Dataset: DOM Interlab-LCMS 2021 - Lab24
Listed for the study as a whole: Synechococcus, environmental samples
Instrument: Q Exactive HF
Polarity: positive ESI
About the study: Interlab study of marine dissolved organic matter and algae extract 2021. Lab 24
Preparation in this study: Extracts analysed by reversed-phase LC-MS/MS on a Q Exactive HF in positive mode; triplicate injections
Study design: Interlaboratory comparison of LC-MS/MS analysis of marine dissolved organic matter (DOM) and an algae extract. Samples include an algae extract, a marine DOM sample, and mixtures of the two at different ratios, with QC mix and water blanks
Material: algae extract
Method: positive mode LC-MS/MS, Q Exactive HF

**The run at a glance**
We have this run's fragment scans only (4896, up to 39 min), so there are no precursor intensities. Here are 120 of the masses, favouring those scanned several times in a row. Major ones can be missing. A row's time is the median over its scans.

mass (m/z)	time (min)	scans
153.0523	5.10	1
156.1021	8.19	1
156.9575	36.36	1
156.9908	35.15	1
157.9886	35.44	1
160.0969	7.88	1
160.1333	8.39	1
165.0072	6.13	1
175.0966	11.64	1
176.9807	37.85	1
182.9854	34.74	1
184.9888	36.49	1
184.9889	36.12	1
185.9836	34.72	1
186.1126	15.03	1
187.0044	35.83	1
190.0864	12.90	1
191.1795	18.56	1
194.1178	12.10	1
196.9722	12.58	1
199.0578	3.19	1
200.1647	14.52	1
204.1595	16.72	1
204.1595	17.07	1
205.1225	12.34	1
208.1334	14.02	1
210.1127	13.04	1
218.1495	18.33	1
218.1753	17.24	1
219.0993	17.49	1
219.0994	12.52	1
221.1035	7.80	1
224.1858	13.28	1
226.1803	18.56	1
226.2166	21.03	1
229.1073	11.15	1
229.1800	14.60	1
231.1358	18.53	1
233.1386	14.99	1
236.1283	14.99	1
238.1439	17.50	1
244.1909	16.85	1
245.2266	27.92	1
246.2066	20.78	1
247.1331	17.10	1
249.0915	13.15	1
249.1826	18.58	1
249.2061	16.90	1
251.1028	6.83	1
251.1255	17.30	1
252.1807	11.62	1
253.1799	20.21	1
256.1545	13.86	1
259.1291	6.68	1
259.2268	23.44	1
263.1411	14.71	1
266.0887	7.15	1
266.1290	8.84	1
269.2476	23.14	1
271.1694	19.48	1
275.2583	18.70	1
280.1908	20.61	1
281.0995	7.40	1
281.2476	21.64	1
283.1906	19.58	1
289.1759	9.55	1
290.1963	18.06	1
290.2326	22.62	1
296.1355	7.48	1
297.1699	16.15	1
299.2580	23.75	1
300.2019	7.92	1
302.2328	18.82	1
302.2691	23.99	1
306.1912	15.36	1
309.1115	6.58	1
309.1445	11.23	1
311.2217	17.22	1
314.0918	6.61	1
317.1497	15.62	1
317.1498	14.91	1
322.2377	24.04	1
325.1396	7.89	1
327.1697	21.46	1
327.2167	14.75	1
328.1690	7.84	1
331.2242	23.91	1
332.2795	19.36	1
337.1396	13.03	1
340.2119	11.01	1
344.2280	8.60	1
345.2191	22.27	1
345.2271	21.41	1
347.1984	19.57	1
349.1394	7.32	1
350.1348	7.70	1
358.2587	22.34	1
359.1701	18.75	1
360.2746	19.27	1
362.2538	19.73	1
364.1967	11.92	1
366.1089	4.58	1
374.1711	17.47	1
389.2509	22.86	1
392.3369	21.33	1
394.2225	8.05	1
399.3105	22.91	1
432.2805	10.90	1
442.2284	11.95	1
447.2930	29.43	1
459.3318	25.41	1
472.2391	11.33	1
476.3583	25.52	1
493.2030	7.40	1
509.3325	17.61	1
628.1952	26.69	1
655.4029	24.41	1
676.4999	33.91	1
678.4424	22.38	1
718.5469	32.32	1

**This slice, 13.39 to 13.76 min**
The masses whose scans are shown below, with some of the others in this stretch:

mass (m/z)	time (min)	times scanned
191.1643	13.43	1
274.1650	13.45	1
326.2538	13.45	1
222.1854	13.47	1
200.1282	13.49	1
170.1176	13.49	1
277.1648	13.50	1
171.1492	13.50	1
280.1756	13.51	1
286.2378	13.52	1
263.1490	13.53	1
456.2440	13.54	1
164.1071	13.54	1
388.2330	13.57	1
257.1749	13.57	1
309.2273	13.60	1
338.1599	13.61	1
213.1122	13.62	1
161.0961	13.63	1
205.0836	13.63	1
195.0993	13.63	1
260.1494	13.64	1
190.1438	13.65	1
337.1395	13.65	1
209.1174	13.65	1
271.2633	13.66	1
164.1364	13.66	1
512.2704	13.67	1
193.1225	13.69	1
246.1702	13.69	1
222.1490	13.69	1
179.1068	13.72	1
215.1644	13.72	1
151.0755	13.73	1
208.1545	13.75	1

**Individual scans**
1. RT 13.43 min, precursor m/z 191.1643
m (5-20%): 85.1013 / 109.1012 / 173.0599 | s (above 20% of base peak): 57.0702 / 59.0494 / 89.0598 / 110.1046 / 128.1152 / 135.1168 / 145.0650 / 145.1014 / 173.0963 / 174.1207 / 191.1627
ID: Tentative composition C10H23O3+.

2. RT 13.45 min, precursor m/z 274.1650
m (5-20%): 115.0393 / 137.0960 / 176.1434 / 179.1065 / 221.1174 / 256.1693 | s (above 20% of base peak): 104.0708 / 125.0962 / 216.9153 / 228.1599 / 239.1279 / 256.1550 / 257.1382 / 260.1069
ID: Composition C13H24NO5+; not identified further. Confidence 1.00.
Peak assignments: 115.0393 = C5H7O3+ | 125.0962 = C8H13O+ | 137.0960 = C9H13O+ | 176.1434 = C12H18N+ | 179.1065 = C11H15O2+ | 221.1174 = C13H17O3+ (2 H2O + NH3 lost) | 228.1599 = C12H22NO3+ (CH2O2 lost) | 239.1279 = C13H19O4+ (H2O + NH3 lost) | 256.1550 = C13H22NO4+ (H2O lost) | 257.1382 = C13H21O5+ (NH3 lost)

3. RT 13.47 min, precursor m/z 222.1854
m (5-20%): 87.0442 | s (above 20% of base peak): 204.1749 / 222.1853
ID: Ion C14H24NO+, likely [M+H]+ of C14H23NO; structure open. Confidence 0.97.
Peak assignments: 204.1749 = C14H22N+ (H2O lost) | 222.1853 = C14H24NO+ precursor

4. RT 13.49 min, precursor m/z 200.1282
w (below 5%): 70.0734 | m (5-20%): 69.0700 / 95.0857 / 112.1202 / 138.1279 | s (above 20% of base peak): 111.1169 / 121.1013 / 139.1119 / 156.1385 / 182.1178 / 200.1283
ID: Composition C10H18NO3+; not identified further. Confidence 1.00.
Peak assignments: 69.0700 = C5H9+ | 95.0857 = C7H11+ | 111.1169 = C8H15+ (C2H3NO3 lost) | 138.1279 = C9H16N+ (CH2O3 lost) | 139.1119 = C9H15O+ (CH3NO2 lost) | 156.1385 = C9H18NO+ (CO2 lost) | 182.1178 = C10H16NO2+ (H2O lost) | 200.1283 = C10H18NO3+ precursor

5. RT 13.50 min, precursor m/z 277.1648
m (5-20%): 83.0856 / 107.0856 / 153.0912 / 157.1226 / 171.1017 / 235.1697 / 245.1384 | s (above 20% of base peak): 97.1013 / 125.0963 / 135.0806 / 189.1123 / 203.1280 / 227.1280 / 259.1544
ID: Ion C13H25O6+, likely [M+H]+ of C13H24O6; structure open. Confidence 0.98.
Peak assignments: 83.0856 = C6H11+ | 97.1013 = C7H13+ | 107.0856 = C8H11+ | 125.0963 = C8H13O+ | 135.0806 = C9H11O+ | 157.1226 = C9H17O2+ | 171.1017 = C9H15O3+ | 189.1123 = C9H17O4+ (C4H8O2 lost) | 203.1280 = C10H19O4+ (C3H6O2 lost) | 227.1280 = C12H19O4+ | 245.1384 = C12H21O5+ (CH4O lost) | 259.1544 = C13H23O5+ (H2O lost)
Chance of each structure for C13H24O6 [M+H]+: 0.14 9-O-(2,3-dihydroxypropyl) 1-O-methyl nonanedioate, COC(=O)CCCCCCCC(=O)OCC(O)CO (in silico) | 0.86 none of these

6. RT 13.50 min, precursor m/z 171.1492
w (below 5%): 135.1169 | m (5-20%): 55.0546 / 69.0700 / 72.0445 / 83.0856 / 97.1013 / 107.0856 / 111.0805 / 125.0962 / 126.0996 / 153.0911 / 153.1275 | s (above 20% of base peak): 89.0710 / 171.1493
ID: Ion C9H19N2O+, likely [M+H]+ of C9H18N2O; structure open. Confidence 0.90.
Peak assignments: 55.0546 = C4H7+ | 69.0700 = C5H9+ | 72.0445 = C3H6NO+ (C6H13N lost) | 83.0856 = C6H11+ (C3H8N2O lost) | 89.0710 = C3H9N2O+ (C6H10 lost) | 97.1013 = C7H13+ (C2H6N2O lost) | 107.0856 = C8H11+ | 111.0805 = C7H11O+ (C2H8N2 lost) | 125.0962 = C8H13O+ (CH6N2 lost) | 171.1493 = C9H19N2O+ precursor

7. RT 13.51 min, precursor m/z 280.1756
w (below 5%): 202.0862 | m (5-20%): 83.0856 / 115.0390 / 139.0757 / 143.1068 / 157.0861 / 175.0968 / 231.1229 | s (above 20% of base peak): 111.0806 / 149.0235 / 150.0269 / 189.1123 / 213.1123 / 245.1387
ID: Ion C12H26NO6+, likely [M+NH4]+ of C12H22O6; structure open. Confidence 0.99.
Peak assignments: 83.0856 = C6H11+ | 111.0806 = C7H11O+ | 115.0390 = C5H7O3+ | 139.0757 = C8H11O2+ | 143.1068 = C8H15O2+ | 175.0968 = C8H15O4+ | 189.1123 = C9H17O4+ (C3H9NO2 lost) | 213.1123 = C11H17O4+ | 231.1229 = C11H19O5+ | 245.1387 = C12H21O5+ (H2O + NH3 lost)

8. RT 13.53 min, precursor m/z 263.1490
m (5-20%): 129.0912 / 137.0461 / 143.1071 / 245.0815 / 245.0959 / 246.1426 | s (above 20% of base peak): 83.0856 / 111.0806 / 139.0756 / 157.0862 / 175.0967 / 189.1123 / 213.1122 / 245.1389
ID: Appears at about the same time as scan 7, and together they fit one molecule, C12H22O6, as [M+NH4]+ there and [M+H]+ here. So this ion is probably C12H23O6+.
Peak assignments: 83.0856 = C6H11+ | 111.0806 = C7H11O+ | 129.0912 = C7H13O2+ | 139.0756 = C8H11O2+ | 143.1071 = C8H15O2+ | 157.0862 = C8H13O3+ | 175.0967 = C8H15O4+ (C4H8O2 lost) | 189.1123 = C9H17O4+ (C3H6O2 lost) | 213.1122 = C11H17O4+ | 245.1389 = C12H21O5+ (H2O lost)

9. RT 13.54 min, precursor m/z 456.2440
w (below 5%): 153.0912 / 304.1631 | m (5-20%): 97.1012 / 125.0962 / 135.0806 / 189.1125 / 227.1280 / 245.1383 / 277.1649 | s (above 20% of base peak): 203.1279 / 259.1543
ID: Ion C19H38NO11+, likely [M+NH4]+ of C19H34O11; structure open. Confidence 1.00. Class: Glycerolipids.
Peak assignments: 97.1012 = C7H13+ | 125.0962 = C8H13O+ | 135.0806 = C9H11O+ | 153.0912 = C9H13O2+ | 189.1125 = C9H17O4+ | 203.1279 = C10H19O4+ | 227.1280 = C12H19O4+ | 245.1383 = C12H21O5+ | 259.1543 = C13H23O5+ | 277.1649 = C13H25O6+

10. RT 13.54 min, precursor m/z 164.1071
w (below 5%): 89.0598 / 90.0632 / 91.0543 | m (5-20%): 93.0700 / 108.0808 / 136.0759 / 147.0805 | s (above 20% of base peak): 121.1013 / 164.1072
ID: Ion C10H14NO+, likely [M+H]+ of C10H13NO; structure open. Confidence 0.96.
Peak assignments: 91.0543 = C7H7+ (C3H7NO lost) | 93.0700 = C7H9+ (C3H5NO lost) | 108.0808 = C7H10N+ (C3H4O lost) | 136.0759 = C8H10NO+ (C2H4 lost) | 147.0805 = C10H11O+ (NH3 lost) | 164.1072 = C10H14NO+ precursor
Chance of each structure for C10H13NO [M+H]+: 0.06 2,4,6-trimethylbenzamide, Cc1cc(C)c(C(N)=O)c(C)c1 | 0.04 2,3,6-trimethylbenzamide, Cc1ccc(C)c(C(N)=O)c1C | 0.90 none of these

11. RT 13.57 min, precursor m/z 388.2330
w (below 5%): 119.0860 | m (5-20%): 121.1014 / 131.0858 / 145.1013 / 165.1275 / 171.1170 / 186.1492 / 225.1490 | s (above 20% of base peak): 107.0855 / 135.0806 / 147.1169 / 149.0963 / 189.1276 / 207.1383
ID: Ion C19H34NO7+, likely [M+NH4]+ of C19H30O7; structure open. Confidence 0.97.
Peak assignments: 107.0855 = C8H11+ | 119.0860 = C9H11+ | 131.0858 = C10H11+ | 135.0806 = C9H11O+ | 145.1013 = C11H13+ | 147.1169 = C11H15+ | 149.0963 = C10H13O+ | 165.1275 = C11H17O+ | 171.1170 = C13H15+ | 186.1492 = C10H20NO2+ | 189.1276 = C13H17O+ | 207.1383 = C13H19O2+ | 225.1490 = C13H21O3+

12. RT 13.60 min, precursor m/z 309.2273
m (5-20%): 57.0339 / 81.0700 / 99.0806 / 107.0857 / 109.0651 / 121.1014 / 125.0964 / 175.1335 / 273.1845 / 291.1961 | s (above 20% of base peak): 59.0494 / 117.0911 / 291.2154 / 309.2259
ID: Ion C15H33O6+, likely [M+H]+ of C15H32O6; structure open. Confidence 0.99. Class: Organooxygen compounds.
Peak assignments: 57.0339 = C3H5O+ | 59.0494 = C3H7O+ | 81.0700 = C6H9+ | 99.0806 = C6H11O+ | 107.0857 = C8H11+ | 109.0651 = C7H9O+ | 117.0911 = C6H13O2+ | 125.0964 = C8H13O+ | 175.1335 = C9H19O3+ | 309.2259 = C15H33O6+ precursor
Chance of each structure for C15H32O6 [M+H]+: 0.21 PPG (5), CC(O)COC(C)COC(C)COC(C)COC(C)CO | 0.04 OCCCOCCCOCCCOCCCOCCCO | 0.03 CC(O)COC(C)COCC(C)OCC(C)OCC(C)O | 0.72 none of these

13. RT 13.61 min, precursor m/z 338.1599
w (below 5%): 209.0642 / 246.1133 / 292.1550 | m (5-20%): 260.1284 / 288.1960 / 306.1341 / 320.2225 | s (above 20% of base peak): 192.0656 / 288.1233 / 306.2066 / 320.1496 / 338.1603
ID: Ion C17H24NO6+, likely [M+H]+ of C17H23NO6; structure open. Confidence 0.96.
Peak assignments: 192.0656 = C10H10NO3+ | 260.1284 = C15H18NO3+ (C2H6O3 lost) | 288.1233 = C16H18NO4+ | 306.1341 = C16H20NO5+ (CH4O lost) | 320.1496 = C17H22NO5+ (H2O lost) | 338.1603 = C17H24NO6+ precursor

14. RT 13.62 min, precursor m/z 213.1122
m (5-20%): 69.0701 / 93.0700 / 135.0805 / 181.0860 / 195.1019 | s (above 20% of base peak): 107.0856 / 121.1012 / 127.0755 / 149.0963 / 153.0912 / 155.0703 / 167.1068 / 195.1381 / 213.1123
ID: Composition C11H17O4+; not identified further. Confidence 0.98.
Peak assignments: 69.0701 = C5H9+ | 93.0700 = C7H9+ | 107.0856 = C8H11+ | 127.0755 = C7H11O2+ (C4H6O2 lost) | 135.0805 = C9H11O+ (C2H6O3 lost) | 149.0963 = C10H13O+ (CH2O2 + H2O lost) | 153.0912 = C9H13O2+ (C2H4O2 lost) | 155.0703 = C8H11O3+ (C3H6O lost) | 167.1068 = C10H15O2+ (CH2O2 lost) | 181.0860 = C10H13O3+ (CH4O lost) | 195.1019 = C11H15O3+ (H2O lost) | 213.1123 = C11H17O4+ precursor

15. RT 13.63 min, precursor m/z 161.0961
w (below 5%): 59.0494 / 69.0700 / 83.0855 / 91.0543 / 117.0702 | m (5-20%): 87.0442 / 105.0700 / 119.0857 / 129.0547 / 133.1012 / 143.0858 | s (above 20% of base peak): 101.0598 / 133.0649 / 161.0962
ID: Composition C11H13O+; not identified further. Confidence 0.94.
Peak assignments: 59.0494 = C3H7O+ | 69.0700 = C5H9+ (C6H4O lost) | 91.0543 = C7H7+ (C4H6O lost) | 105.0700 = C8H9+ (C3H4O lost) | 117.0702 = C9H9+ (C2H4O lost) | 119.0857 = C9H11+ (C2H2O lost) | 133.0649 = C9H9O+ (C2H4 lost) | 133.1012 = C10H13+ (CO lost) | 143.0858 = C11H11+ (H2O lost) | 161.0962 = C11H13O+ precursor

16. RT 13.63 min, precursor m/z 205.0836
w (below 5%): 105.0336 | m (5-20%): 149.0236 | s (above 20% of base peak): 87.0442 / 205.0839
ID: Ion C10H14NaO3+, likely [M+Na]+ of C10H14O3; structure open. Another ion of the same compound would help confirm this. Confidence 0.76.
Peak assignments: 87.0442 = C4H7O2+ | 205.0839 = C10H14NaO3+ precursor

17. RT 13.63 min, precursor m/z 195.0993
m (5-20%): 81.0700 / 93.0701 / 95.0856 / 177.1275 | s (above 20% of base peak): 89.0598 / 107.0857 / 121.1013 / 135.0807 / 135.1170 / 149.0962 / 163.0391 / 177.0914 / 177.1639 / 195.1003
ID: Composition C9H16NaO3+; not identified further. Another ion of the same compound would help confirm this.

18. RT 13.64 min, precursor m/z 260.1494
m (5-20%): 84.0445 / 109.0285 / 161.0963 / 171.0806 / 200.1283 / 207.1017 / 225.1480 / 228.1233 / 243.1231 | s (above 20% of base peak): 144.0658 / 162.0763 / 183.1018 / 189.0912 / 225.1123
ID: Composition C12H22NO5+; not identified further. Confidence 1.00.
Peak assignments: 109.0285 = C6H5O2+ | 161.0963 = C11H13O+ | 162.0763 = C6H12NO4+ (C6H10O lost) | 171.0806 = C12H11O+ | 183.1018 = C10H15O3+ (C2H7NO2 lost) | 189.0912 = C12H13O2+ | 200.1283 = C10H18NO3+ (C2H4O2 lost) | 207.1017 = C12H15O3+ (2 H2O + NH3 lost) | 225.1123 = C12H17O4+ (H2O + NH3 lost) | 228.1233 = C11H18NO4+ (CH4O lost) | 243.1231 = C12H19O5+ (NH3 lost)

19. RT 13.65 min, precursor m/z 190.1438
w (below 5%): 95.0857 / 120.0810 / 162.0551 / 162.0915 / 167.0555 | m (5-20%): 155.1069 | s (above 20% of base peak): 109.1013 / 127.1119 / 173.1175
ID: Composition C9H20NO3+; not identified further. Confidence 1.00.
Peak assignments: 109.1013 = C8H13+ | 127.1119 = C8H15O+ (CH5NO2 lost) | 155.1069 = C9H15O2+ (H2O + NH3 lost) | 173.1175 = C9H17O3+ (NH3 lost)

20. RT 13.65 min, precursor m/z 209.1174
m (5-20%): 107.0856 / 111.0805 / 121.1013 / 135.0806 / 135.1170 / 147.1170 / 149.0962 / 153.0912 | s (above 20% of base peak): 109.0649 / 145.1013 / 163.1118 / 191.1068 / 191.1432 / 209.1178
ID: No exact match. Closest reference: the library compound, CC(C(=O)O)=C1CCC2(C)CCC(=O)C(C)C2C1=O ([M+H]+ 265.1434), shifted by -56.0262 (-C3H4O). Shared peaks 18, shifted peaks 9. Likely C12H16O3, observed as [M+H]+. The link is tentative.
Peak assignments: 107.0856 = C8H11+ | 109.0649 = C7H9O+ | 111.0805 = C7H11O+ (C5H6O2 lost) | 135.0806 = C9H11O+ (C3H6O2 lost) | 135.1170 = C10H15+ (C2H2O3 lost) | 145.1013 = C11H13+ (CH2O2 + H2O lost) | 147.1170 = C11H15+ (CH2O3 lost) | 149.0962 = C10H13O+ (C2H4O2 lost) | 163.1118 = C11H15O+ (CH2O2 lost) | 191.1068 = C12H15O2+ (H2O lost) | 209.1178 = C12H17O3+ precursor

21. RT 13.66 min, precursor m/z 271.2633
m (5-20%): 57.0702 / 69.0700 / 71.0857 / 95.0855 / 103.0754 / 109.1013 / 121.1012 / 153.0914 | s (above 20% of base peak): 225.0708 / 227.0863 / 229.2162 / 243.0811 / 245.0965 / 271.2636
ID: Tentative composition C17H35O2+.

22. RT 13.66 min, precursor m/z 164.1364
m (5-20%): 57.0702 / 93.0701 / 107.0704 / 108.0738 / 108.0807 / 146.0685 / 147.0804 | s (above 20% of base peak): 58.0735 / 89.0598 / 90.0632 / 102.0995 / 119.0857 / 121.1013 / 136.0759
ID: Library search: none. Formula: undetermined. Neutral losses: C4H8 to 108.0738.

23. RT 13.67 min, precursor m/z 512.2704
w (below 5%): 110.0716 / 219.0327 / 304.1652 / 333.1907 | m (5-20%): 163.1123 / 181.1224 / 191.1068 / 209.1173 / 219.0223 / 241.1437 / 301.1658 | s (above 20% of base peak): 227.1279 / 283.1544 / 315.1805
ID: Ion C22H42NO12+, likely [M+NH4]+ of C22H38O12; structure open. Confidence 0.98.
Peak assignments: 163.1123 = C11H15O+ | 181.1224 = C11H17O2+ | 191.1068 = C12H15O2+ | 209.1173 = C12H17O3+ | 227.1279 = C12H19O4+ | 241.1437 = C13H21O4+ | 301.1658 = C15H25O6+ | 315.1805 = C16H27O6+

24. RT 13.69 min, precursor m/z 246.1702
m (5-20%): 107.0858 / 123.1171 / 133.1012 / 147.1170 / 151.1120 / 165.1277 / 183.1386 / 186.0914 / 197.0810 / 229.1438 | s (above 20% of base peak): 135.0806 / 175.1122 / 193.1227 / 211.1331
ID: Composition C12H24NO4+; not identified further. Confidence 1.00.
Peak assignments: 107.0858 = C8H11+ | 123.1171 = C9H15+ | 133.1012 = C10H13+ | 135.0806 = C9H11O+ | 147.1170 = C11H15+ | 151.1120 = C10H15O+ | 165.1277 = C11H17O+ | 175.1122 = C12H15O+ | 183.1386 = C11H19O2+ (CH5NO2 lost) | 193.1227 = C12H17O2+ (2 H2O + NH3 lost) | 211.1331 = C12H19O3+ (H2O + NH3 lost) | 229.1438 = C12H21O4+ (NH3 lost)

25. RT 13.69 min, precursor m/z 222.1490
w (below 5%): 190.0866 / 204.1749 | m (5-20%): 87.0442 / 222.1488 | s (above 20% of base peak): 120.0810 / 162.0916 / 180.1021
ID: Composition C13H20NO2+; not identified further. Confidence 1.00. Class: Carboxylic acids and derivatives.
Peak assignments: 87.0442 = C4H7O2+ | 120.0810 = C8H10N+ | 162.0916 = C10H12NO+ (C3H8O lost) | 180.1021 = C10H14NO2+ (C3H6 lost) | 222.1488 = C13H20NO2+ precursor

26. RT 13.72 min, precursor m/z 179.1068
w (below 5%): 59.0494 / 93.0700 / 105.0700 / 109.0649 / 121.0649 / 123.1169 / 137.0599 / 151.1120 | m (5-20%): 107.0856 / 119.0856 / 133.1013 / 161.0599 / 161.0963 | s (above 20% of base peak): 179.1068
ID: Ion C11H15O2+, likely [M+H]+ of C11H14O2; structure open. Confidence 0.76.
Peak assignments: 59.0494 = C3H7O+ | 93.0700 = C7H9+ (C4H6O2 lost) | 105.0700 = C8H9+ (C3H6O2 lost) | 107.0856 = C8H11+ (C3H4O2 lost) | 109.0649 = C7H9O+ (C4H6O lost) | 119.0856 = C9H11+ (C2H4O2 lost) | 121.0649 = C8H9O+ (C3H6O lost) | 123.1169 = C9H15+ (C2O2 lost) | 133.1013 = C10H13+ (CH2O2 lost) | 137.0599 = C8H9O2+ (C3H6 lost) | 151.1120 = C10H15O+ (CO lost) | 161.0963 = C11H13O+ (H2O lost) | 179.1068 = C11H15O2+ precursor
Chance of each structure: 0.19 Loliolide, CC1(C)CC(O)CC2(C)OC(=O)C=C12 as [M+H-H2O]+ | 0.04 4a,7-dimethyl-6,8a-dihydro-5H-chromen-2-one, CC1=CC2OC(=O)C=CC2(C)CC1 as [M+H]+ | 0.77 none of these

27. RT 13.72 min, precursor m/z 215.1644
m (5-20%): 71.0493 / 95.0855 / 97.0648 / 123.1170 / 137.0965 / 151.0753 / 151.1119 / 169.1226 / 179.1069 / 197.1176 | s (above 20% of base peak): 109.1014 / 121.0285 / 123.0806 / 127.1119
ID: Ion C12H23O3+, likely [M+H]+ of C12H22O3; structure open. Confidence 0.88.
Peak assignments: 71.0493 = C4H7O+ | 95.0855 = C7H11+ | 97.0648 = C6H9O+ | 109.1014 = C8H13+ | 123.1170 = C9H15+ (C3H8O3 lost) | 127.1119 = C8H15O+ (C4H8O2 lost) | 137.0965 = C9H13O+ | 151.1119 = C10H15O+ | 169.1226 = C10H17O2+ (C2H6O lost)

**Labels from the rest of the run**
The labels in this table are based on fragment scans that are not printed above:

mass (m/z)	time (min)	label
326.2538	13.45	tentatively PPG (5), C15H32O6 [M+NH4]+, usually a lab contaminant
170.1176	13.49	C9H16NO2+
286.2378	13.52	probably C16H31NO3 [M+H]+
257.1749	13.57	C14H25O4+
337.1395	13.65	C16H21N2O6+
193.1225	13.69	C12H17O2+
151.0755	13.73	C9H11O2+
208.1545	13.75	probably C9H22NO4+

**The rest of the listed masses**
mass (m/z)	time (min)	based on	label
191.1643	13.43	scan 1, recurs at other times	tentatively C10H23O3+ (perhaps background, or a peak's tail)
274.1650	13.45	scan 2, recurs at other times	C13H24NO5+ (perhaps background, or a peak's tail)
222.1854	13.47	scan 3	probably C14H23NO [M+H]+
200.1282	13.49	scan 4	C10H18NO3+
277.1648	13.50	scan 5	probably C13H24O6 [M+H]+
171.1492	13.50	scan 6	probably C9H18N2O [M+H]+
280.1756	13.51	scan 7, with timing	probably [M+NH4]+ of the molecule that gives 263.1490 (C12H22O6)
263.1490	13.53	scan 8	probably C12H22O6 [M+H]+
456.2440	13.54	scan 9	probably C19H34O11 [M+NH4]+
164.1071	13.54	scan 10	probably C10H13NO [M+H]+
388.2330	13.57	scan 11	probably C19H30O7 [M+NH4]+
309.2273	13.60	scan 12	probably C15H32O6 [M+H]+
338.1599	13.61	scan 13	probably C17H23NO6 [M+H]+
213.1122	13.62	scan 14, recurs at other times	C11H17O4+ (perhaps background, or a peak's tail)
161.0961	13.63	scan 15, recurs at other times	C11H13O+ (perhaps background, or a peak's tail)
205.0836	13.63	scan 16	probably C10H14O3 [M+Na]+
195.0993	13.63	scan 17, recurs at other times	probably C9H16NaO3+ (perhaps background, or a peak's tail)
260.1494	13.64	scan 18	C12H22NO5+
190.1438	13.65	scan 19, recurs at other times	C9H20NO3+ (perhaps background, or a peak's tail)
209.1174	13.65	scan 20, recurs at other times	probably C12H16O3 [M+H]+ (perhaps background, or a peak's tail)
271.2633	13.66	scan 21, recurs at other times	tentatively C17H35O2+ (perhaps background, or a peak's tail)
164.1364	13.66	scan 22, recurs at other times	not assigned (perhaps background, or a peak's tail)
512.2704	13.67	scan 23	probably C22H38O12 [M+NH4]+
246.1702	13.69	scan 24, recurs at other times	C12H24NO4+ (perhaps background, or a peak's tail)
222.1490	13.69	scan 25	C13H20NO2+
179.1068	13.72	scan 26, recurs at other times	probably C11H14O2 [M+H]+ (perhaps background, or a peak's tail)
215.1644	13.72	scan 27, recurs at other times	probably C12H22O3 [M+H]+ (perhaps background, or a peak's tail)

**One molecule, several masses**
- At 13.53 min, 2 masses probably come from one molecule, C12H22O6: 263.1490 [M+H]+ and 280.1756 [M+NH4]+.